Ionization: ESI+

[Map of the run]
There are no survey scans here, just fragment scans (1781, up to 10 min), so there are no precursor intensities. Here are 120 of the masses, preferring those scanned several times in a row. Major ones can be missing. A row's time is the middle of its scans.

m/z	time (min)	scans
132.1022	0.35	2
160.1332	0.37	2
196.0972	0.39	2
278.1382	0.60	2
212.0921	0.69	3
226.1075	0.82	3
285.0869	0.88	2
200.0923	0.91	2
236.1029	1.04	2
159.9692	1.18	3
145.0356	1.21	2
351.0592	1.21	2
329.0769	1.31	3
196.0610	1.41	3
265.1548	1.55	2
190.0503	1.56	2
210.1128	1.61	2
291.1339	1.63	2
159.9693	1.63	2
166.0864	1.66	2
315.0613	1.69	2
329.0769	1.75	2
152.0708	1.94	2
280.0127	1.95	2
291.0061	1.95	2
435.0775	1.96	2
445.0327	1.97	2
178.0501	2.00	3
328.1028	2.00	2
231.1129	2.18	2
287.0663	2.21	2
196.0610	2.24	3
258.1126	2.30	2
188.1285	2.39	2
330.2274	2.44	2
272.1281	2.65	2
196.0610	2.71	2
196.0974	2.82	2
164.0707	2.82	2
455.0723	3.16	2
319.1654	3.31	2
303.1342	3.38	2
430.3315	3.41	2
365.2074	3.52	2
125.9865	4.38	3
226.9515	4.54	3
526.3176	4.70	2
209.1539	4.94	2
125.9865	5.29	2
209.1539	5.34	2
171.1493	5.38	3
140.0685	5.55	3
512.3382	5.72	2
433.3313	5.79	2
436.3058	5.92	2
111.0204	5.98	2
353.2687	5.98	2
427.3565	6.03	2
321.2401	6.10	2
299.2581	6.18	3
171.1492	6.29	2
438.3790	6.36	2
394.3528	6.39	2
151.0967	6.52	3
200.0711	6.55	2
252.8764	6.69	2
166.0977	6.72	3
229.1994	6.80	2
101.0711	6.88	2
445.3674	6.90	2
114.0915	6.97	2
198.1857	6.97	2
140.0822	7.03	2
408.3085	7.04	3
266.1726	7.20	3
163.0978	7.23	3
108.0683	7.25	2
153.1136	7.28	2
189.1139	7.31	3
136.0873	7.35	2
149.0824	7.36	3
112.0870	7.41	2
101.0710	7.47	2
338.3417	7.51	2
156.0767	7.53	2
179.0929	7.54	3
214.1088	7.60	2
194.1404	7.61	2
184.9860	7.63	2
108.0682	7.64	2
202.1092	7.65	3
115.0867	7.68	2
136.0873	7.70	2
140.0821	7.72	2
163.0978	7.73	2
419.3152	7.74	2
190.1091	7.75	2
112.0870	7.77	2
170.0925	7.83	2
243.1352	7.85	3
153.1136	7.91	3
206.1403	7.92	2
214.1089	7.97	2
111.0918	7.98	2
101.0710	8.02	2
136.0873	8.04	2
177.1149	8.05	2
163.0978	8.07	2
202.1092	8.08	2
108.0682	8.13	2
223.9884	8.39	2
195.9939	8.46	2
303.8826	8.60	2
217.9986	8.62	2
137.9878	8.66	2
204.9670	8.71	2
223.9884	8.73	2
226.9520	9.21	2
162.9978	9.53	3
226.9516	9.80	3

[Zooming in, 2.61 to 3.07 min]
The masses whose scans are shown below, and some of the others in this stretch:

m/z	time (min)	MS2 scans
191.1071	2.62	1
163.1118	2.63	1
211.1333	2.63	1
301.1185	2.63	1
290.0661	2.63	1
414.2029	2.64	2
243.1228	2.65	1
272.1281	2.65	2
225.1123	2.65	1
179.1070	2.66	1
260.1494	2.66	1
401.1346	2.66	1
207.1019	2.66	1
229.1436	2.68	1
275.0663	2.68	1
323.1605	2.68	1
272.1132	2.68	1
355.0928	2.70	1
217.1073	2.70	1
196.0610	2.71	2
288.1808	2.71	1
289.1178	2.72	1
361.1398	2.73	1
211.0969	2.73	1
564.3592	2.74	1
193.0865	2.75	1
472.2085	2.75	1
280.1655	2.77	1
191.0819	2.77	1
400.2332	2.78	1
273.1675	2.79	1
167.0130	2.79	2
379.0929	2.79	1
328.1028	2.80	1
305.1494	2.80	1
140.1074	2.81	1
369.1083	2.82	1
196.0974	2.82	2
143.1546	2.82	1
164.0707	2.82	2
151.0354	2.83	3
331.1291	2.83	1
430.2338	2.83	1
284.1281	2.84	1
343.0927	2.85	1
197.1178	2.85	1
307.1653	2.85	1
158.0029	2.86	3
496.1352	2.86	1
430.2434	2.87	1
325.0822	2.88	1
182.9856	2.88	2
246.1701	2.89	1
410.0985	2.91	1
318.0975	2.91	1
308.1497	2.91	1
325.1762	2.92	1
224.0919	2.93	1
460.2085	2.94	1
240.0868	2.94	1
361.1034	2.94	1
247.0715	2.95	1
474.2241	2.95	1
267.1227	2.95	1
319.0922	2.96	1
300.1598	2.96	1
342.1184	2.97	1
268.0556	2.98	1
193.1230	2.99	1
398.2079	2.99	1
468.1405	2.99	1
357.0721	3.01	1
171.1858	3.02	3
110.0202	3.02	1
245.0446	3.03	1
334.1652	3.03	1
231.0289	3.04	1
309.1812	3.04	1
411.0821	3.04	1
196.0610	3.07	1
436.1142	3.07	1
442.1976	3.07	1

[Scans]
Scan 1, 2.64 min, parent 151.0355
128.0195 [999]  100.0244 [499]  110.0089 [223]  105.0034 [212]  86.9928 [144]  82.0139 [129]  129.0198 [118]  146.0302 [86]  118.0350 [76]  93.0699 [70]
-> Reads as magnesium adduct ion (MgC5H7N2O2+).

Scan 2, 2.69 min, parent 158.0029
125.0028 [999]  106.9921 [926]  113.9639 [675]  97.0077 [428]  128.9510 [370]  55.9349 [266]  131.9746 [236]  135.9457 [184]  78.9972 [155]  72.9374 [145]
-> Reads as inorganic or metal-containing ion. A better scan would help confirm this.

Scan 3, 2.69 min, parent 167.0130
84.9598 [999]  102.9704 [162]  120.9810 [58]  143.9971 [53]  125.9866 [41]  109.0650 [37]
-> Reads as inorganic or metal-containing ion.

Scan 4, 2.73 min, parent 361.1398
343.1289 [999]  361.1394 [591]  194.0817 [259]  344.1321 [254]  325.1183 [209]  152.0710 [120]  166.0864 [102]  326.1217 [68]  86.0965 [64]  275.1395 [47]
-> Ion C18H21N2O6+, likely [M+H]+ of C18H20N2O6; structure open.
Fragment ions: 86.0965 C5H12N+; 152.0710 C8H10NO2+; 166.0864 C9H12NO2+; 194.0817 C10H12NO3+; 275.1395 C15H19N2O3+; 325.1183 C18H17N2O4+; 343.1289 C18H19N2O5+; 361.1394 precursor

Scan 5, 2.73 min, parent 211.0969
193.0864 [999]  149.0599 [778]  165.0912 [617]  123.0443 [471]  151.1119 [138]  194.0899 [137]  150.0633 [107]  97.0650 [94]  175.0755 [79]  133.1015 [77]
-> Ion C11H15O4+, likely [M+H]+ of C11H14O4; structure open.
Fragment ions: 97.0650 C6H9O+; 123.0443 C7H7O2+; 133.1015 C10H13+; 149.0599 C9H9O2+; 165.0912 C10H13O2+; 175.0755 C11H11O2+; 193.0864 C11H13O3+
Ranked candidates for C11H14O4 [M+H]+: O=C(O)CCCCc1cc(O)cc(O)c1, p=0.42; 5-34DiHydroxyPhenylValeric acid, O=C(O)CCCCc1ccc(O)c(O)c1, p=0.08; not listed, p=0.50

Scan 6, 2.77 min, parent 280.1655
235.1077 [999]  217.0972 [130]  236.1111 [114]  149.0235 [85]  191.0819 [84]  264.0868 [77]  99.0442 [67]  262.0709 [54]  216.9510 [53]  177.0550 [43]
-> Composition C14H22N3O3+; not identified further.
Fragment ions: 99.0442 C5H7O2+; 149.0235 C8H5O3+; 177.0550 C10H9O3+; 191.0819 C10H11N2O2+; 217.0972 C12H13N2O2+; 235.1077 C12H15N2O3+

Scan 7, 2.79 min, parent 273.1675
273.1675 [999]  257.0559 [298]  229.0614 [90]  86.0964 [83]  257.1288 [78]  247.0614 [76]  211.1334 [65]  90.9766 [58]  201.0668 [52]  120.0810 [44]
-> By mass alone: 120.0810 C8H10N+, 86.0964 C5H12N+. Often a marker: 86.0964 (leucine or isoleucine immonium); isomers are possible. No confident formula. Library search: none.

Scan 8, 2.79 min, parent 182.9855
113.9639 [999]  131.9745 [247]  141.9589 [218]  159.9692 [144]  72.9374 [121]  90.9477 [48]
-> Reads as inorganic or metal-containing ion.

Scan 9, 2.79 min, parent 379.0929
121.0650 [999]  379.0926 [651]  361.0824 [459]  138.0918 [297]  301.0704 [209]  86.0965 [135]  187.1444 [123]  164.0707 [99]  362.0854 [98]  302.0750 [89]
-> Neutral losses: H2O to 361.0824. Candidate ion formulas, none certain: C20H15N2O6+, score 0.82. Top candidate: [M+H]+ of C20H14N2O6. If C20H15N2O6+: assigned ions: 361.0824 C20H13N2O5+, 301.0704 C16H13O6+, 121.0650 C8H9O+. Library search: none.

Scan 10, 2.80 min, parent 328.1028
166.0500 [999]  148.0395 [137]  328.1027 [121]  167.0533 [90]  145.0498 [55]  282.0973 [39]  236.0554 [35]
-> Tentative composition C14H18NO8+. The call may need more than this one scan.
Fragment ions: 145.0498 C6H9O4+; 148.0395 C8H6NO2+; 166.0500 C8H8NO3+; 328.1027 precursor

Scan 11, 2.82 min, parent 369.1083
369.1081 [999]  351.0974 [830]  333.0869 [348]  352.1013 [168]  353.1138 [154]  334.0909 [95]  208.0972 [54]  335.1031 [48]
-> Ion C19H17N2O6+, likely [M+H]+ of C19H16N2O6; structure open.
Fragment ions: 333.0869 C19H13N2O4+; 351.0974 C19H15N2O5+; 369.1081 precursor

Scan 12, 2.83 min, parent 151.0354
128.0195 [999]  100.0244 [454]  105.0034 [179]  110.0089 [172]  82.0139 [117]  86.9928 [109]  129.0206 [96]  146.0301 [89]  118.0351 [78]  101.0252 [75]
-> Reads as magnesium adduct ion (MgC5H7N2O2+).

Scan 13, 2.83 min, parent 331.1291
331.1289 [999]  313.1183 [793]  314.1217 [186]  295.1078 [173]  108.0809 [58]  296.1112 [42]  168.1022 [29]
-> Ion C17H19N2O5+, likely [M+H]+ of C17H18N2O5; structure open.
Fragment ions: 108.0809 C7H10N+; 295.1078 C17H15N2O3+; 313.1183 C17H17N2O4+; 331.1289 precursor

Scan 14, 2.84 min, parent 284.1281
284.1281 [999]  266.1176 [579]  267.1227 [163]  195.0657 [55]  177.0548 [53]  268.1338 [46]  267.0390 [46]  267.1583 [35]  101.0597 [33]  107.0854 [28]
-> Tentative composition C17H18NO3+.
Fragment ions: 101.0597 C5H9O2+; 107.0854 C8H11+; 177.0548 C10H9O3+; 266.1176 C17H16NO2+; 284.1281 precursor
Ranked candidates for C17H17NO3 [M+H]+: Coumarin 334, CC(=O)c1cc2cc3c4c(c2oc1=O)CCCN4CCC3, p=0.14; not listed, p=0.86

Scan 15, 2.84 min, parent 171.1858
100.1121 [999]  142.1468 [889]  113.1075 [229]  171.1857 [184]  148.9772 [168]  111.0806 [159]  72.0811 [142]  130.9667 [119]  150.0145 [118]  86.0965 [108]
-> Ion C10H23N2+, likely [M+H]+ of C10H22N2; structure open.
Fragment ions: 72.0811 C4H10N+; 86.0965 C5H12N+; 100.1121 C6H14N+; 113.1075 C6H13N2+; 171.1857 precursor
Ranked candidates for C10H22N2 [M+H]+: N,N,N',N'-tetraethylethene-1,2-diamine, CCN(C=CN(CC)CC)CC, p=0.15; not listed, p=0.85

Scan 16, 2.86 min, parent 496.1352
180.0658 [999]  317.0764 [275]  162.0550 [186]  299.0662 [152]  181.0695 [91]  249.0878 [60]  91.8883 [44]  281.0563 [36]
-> Ion C24H22N3O9+, likely [M+H]+ of C24H21N3O9; structure open. A better scan would help confirm this.
Fragment ions: 162.0550 C9H8NO2+; 180.0658 C9H10NO3+; 249.0878 C12H13N2O4+; 299.0662 C15H11N2O5+; 317.0764 C15H13N2O6+
Ranked candidates for C24H21N3O9 [M+H]+: O=C(OC1C(O)C(O)C(O)C(OC(=O)c2cccnc2)C1OC(=O)c1cccnc1)c1cccnc1, p=0.14; O=C(OC1C(O)C(O)C(OC(=O)c2cccnc2)C(OC(=O)c2cccnc2)C1O)c1cccnc1, p=0.14; O=C(OCC1OC(OC(=O)c2cccnc2)C(O)C(OC(=O)c2cccnc2)C1O)c1cccnc1, p=0.13; not listed, p=0.59

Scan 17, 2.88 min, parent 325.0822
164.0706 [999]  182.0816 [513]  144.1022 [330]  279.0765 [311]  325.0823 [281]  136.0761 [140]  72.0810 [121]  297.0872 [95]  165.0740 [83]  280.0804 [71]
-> Composition C17H13N2O5+; not identified further. This ion alone may not settle the call.

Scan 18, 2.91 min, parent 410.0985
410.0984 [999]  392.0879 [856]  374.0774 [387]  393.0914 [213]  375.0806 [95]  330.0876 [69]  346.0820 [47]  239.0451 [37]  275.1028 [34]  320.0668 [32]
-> Ion C20H16N3O7+, likely [M+H]+ of C20H15N3O7; structure open.
Fragment ions: 239.0451 C13H7N2O3+; 330.0876 C19H12N3O3+; 346.0820 C19H12N3O4+; 374.0774 C20H12N3O5+; 392.0879 C20H14N3O6+; 410.0984 precursor

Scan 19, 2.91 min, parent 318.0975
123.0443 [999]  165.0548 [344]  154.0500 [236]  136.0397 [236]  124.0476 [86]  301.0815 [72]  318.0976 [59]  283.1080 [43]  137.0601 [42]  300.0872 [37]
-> Ion C16H16NO6+, likely [M+H]+ of C16H15NO6; structure open. Likely class: Benzene and substituted derivatives.
Fragment ions: 123.0443 C7H7O2+; 136.0397 C7H6NO2+; 137.0601 C8H9O2+; 154.0500 C7H8NO3+; 165.0548 C9H9O3+; 318.0976 precursor
Ranked candidates for C16H15NO6 [M+H]+: O=C(CCc1ccc(O)c(O)c1)Nc1ccc(O)cc1C(=O)O, p=0.15; not listed, p=0.85

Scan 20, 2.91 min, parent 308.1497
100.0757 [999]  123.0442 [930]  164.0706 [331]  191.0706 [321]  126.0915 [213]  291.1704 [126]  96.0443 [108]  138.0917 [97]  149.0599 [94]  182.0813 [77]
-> Composition C16H22NO5+; not identified further.
Fragment ions: 96.0443 C5H6NO+; 100.0757 C5H10NO+; 123.0442 C7H7O2+; 126.0915 C7H12NO+; 138.0917 C8H12NO+; 149.0599 C9H9O2+; 164.0706 C9H10NO2+; 182.0813 C9H12NO3+; 191.0706 C11H11O3+

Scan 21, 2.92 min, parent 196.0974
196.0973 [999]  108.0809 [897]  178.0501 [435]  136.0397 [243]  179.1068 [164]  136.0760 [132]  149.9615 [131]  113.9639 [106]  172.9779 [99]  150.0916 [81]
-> Tentative composition C10H14NO3+.
Fragment ions: 108.0809 C7H10N+; 136.0397 C7H6NO2+; 136.0760 C8H10NO+; 150.0916 C9H12NO+; 196.0973 precursor
Ranked candidates for C10H13NO3 [M+H]+: 3-(5-formyl-2,4-dimethyl-1H-pyrrol-3-yl)propanoic acid, Cc1[nH]c(C=O)c(C)c1CCC(=O)O, p=0.13; not listed, p=0.87

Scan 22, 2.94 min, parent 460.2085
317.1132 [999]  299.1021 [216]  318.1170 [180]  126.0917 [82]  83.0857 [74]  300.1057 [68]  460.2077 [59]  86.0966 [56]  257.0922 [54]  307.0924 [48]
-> Tentative composition C23H30N3O7+.
Fragment ions: 83.0857 C6H11+; 86.0966 C5H12N+; 126.0917 C7H12NO+; 257.0922 C14H13N2O3+; 299.1021 C16H15N2O4+; 307.0924 C14H15N2O6+; 317.1132 C16H17N2O5+; 460.2077 precursor

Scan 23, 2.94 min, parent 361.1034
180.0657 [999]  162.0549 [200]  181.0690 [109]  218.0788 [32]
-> Ion C17H17N2O7+, likely [M+H]+ of C17H16N2O7; structure open.
Fragment ions: 162.0549 C9H8NO2+; 180.0657 C9H10NO3+

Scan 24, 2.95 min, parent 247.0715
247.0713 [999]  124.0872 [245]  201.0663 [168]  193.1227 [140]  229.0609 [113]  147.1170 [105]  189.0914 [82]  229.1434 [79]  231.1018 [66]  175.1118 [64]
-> Tentative composition C12H11N2O4+.

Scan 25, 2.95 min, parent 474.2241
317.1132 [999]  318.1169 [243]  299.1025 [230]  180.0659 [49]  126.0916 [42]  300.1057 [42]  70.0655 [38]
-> Composition C24H32N3O7+; not identified further.
Fragment ions: 126.0916 C7H12NO+; 180.0659 C9H10NO3+; 299.1025 C16H15N2O4+; 317.1132 C16H17N2O5+

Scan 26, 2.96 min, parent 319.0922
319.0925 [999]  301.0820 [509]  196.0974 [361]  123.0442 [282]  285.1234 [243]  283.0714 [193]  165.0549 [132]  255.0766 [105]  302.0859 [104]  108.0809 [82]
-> Ion C15H15N2O6+, likely [M+H]+ of C15H14N2O6; structure open.
Fragment ions: 108.0809 C7H10N+; 123.0442 C7H7O2+; 165.0549 C9H9O3+; 255.0766 C14H11N2O3+; 283.0714 C15H11N2O4+; 301.0820 C15H13N2O5+; 319.0925 precursor

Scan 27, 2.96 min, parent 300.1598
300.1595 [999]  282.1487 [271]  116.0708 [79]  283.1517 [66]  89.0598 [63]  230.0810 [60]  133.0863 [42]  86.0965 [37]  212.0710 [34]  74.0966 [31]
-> Ion C18H22NO3+, likely [M+H]+ of C18H21NO3; structure open.
Fragment ions: 74.0966 C4H12N+; 86.0965 C5H12N+; 116.0708 C5H10NO2+; 212.0710 C13H10NO2+; 230.0810 C13H12NO3+; 282.1487 C18H20NO2+; 300.1595 precursor
Ranked candidates for C18H21NO3 [M+H]+: C=CC(C)(C)C1(O)C(=O)Nc2c1ccc1c2C=CC(C)(C)O1, p=0.19; CC12CCC(C(=CNc3ccccc3C(=O)O)C1=O)C2(C)C, p=0.08; not listed, p=0.73

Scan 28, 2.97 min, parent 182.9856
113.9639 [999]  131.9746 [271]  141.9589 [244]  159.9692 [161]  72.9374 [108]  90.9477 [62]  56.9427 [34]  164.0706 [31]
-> Reads as inorganic or metal-containing ion.

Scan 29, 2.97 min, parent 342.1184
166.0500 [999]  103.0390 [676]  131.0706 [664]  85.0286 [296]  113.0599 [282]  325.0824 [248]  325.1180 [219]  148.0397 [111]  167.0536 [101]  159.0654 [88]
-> Ion C15H20NO8+, likely [M+H]+ of C15H19NO8; structure open.
Fragment ions: 85.0286 C4H5O2+; 103.0390 C4H7O3+; 113.0599 C6H9O2+; 131.0706 C6H11O3+; 148.0397 C8H6NO2+; 159.0654 C7H11O4+; 166.0500 C8H8NO3+

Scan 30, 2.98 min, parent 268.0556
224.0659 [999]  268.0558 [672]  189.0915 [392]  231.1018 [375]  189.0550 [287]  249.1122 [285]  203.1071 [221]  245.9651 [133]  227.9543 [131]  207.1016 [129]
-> Neutral losses: CO2 to 224.0659. No confident formula. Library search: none.

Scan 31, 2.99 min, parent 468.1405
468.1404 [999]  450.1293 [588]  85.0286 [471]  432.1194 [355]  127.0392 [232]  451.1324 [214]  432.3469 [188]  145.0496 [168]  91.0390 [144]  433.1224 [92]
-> Neutral losses: 2 H2O to 432.1194. Candidate ion formulas, none certain: C23H22N3O8+, score 0.86. Top candidate: [M+H]+ of C23H21N3O8. If C23H22N3O8+: assigned ions: 450.1293 C23H20N3O7+, 432.1194 C23H18N3O6+, 145.0496 C6H9O4+, 127.0392 C6H7O3+, 91.0390 C3H7O3+, 85.0286 C4H5O2+. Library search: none.

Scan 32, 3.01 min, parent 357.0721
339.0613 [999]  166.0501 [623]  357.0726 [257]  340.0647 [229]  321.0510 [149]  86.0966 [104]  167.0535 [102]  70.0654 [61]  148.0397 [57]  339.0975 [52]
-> Tentative composition C17H13N2O7+.
Fragment ions: 148.0397 C8H6NO2+; 166.0501 C8H8NO3+; 321.0510 C17H9N2O5+; 339.0613 C17H11N2O6+; 357.0726 precursor

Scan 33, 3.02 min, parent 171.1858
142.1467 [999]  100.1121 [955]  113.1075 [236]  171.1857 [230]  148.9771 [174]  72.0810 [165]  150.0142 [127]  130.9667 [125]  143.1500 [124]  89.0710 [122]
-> Ion C10H23N2+, likely [M+H]+ of C10H22N2; structure open.
Fragment ions: 72.0810 C4H10N+; 100.1121 C6H14N+; 113.1075 C6H13N2+; 171.1857 precursor
Ranked candidates for C10H22N2 [M+H]+: N,N,N',N'-tetraethylethene-1,2-diamine, CCN(C=CN(CC)CC)CC, p=0.15; not listed, p=0.85

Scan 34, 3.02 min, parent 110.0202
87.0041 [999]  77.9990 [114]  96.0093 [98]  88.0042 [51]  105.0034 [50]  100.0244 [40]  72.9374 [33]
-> Reads as inorganic or metal-containing ion. A better scan would help confirm this.

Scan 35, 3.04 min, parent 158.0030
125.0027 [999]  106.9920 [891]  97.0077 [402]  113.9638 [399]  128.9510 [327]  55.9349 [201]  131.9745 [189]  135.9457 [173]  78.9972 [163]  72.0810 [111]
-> No confident formula. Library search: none.

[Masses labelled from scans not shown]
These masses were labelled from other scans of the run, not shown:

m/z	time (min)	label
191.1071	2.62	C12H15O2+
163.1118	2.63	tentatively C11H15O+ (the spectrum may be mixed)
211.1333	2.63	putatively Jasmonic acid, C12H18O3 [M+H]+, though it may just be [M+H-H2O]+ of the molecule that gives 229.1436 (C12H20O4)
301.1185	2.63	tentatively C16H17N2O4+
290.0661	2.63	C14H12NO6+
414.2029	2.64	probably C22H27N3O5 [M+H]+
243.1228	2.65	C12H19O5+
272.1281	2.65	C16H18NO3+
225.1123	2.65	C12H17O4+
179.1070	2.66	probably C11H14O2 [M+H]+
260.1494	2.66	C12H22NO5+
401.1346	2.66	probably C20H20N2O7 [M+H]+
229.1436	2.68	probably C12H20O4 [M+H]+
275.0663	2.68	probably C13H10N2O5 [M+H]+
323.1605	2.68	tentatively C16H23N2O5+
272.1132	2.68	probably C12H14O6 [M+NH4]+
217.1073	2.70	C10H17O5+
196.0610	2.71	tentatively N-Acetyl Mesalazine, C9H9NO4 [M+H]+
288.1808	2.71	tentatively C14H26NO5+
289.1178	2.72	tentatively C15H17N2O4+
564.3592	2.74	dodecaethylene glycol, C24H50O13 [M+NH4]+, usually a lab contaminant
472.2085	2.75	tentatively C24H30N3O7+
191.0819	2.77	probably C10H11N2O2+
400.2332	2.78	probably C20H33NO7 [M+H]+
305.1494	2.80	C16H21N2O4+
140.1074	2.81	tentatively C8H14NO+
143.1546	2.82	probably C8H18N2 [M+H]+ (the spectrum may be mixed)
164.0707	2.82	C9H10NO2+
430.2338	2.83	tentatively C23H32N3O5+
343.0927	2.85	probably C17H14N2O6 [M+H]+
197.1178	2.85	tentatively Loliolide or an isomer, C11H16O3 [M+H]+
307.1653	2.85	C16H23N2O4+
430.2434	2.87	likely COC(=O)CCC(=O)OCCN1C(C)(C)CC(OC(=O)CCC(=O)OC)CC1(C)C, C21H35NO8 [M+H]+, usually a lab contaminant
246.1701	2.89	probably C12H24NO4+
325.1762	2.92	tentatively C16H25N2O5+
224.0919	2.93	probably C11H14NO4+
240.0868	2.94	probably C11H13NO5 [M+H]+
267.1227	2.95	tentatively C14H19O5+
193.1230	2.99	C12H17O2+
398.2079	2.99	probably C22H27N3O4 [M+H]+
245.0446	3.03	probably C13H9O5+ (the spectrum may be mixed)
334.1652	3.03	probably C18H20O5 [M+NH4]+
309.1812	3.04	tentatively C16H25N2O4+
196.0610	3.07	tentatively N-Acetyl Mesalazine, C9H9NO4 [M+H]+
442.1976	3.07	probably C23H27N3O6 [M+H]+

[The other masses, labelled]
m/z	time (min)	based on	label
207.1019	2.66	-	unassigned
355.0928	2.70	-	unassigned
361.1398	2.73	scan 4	probably C18H20N2O6 [M+H]+
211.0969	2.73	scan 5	probably C11H14O4 [M+H]+
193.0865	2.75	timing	probably [M+H-H2O]+ of the molecule that gives 211.0969 (C11H14O4)
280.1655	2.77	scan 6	C14H22N3O3+
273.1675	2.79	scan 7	unassigned
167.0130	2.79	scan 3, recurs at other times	probably an inorganic or metal-containing ion (perhaps background, or a peak's tail)
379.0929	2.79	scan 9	unassigned
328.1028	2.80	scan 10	tentatively C14H18NO8+
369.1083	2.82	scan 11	probably C19H16N2O6 [M+H]+
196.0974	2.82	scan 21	tentatively C10H14NO3+
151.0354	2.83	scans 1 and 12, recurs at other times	probably a magnesium adduct ion (perhaps background, or a peak's tail)
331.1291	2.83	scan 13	probably C17H18N2O5 [M+H]+
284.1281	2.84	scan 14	tentatively C17H18NO3+
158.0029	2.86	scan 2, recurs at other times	probably an inorganic or metal-containing ion (perhaps background, or a peak's tail)
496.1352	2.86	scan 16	probably C24H21N3O9 [M+H]+
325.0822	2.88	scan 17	probably C17H13N2O5+
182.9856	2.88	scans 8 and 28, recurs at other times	probably an inorganic or metal-containing ion (perhaps background, or a peak's tail)
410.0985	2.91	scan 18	probably C20H15N3O7 [M+H]+
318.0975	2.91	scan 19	probably C16H15NO6 [M+H]+
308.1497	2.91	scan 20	C16H22NO5+
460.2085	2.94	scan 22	tentatively C23H30N3O7+
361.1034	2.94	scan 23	probably C17H16N2O7 [M+H]+
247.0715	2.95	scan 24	tentatively C12H11N2O4+
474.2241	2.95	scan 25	C24H32N3O7+
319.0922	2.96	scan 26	probably C15H14N2O6 [M+H]+
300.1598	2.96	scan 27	probably C18H21NO3 [M+H]+
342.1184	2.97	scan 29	probably C15H19NO8 [M+H]+
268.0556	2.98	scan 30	unassigned
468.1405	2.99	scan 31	unassigned
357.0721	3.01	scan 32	tentatively C17H13N2O7+
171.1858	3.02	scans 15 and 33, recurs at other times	probably C10H22N2 [M+H]+ (perhaps background, or a peak's tail)
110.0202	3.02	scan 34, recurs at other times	probably an inorganic or metal-containing ion (perhaps background, or a peak's tail)
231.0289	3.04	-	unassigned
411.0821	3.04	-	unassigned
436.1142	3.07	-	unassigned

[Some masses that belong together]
- At 2.73 min, 2 masses probably come from one molecule, C11H14O4: 211.0969 [M+H]+ and 193.0865 [M+H-H2O]+.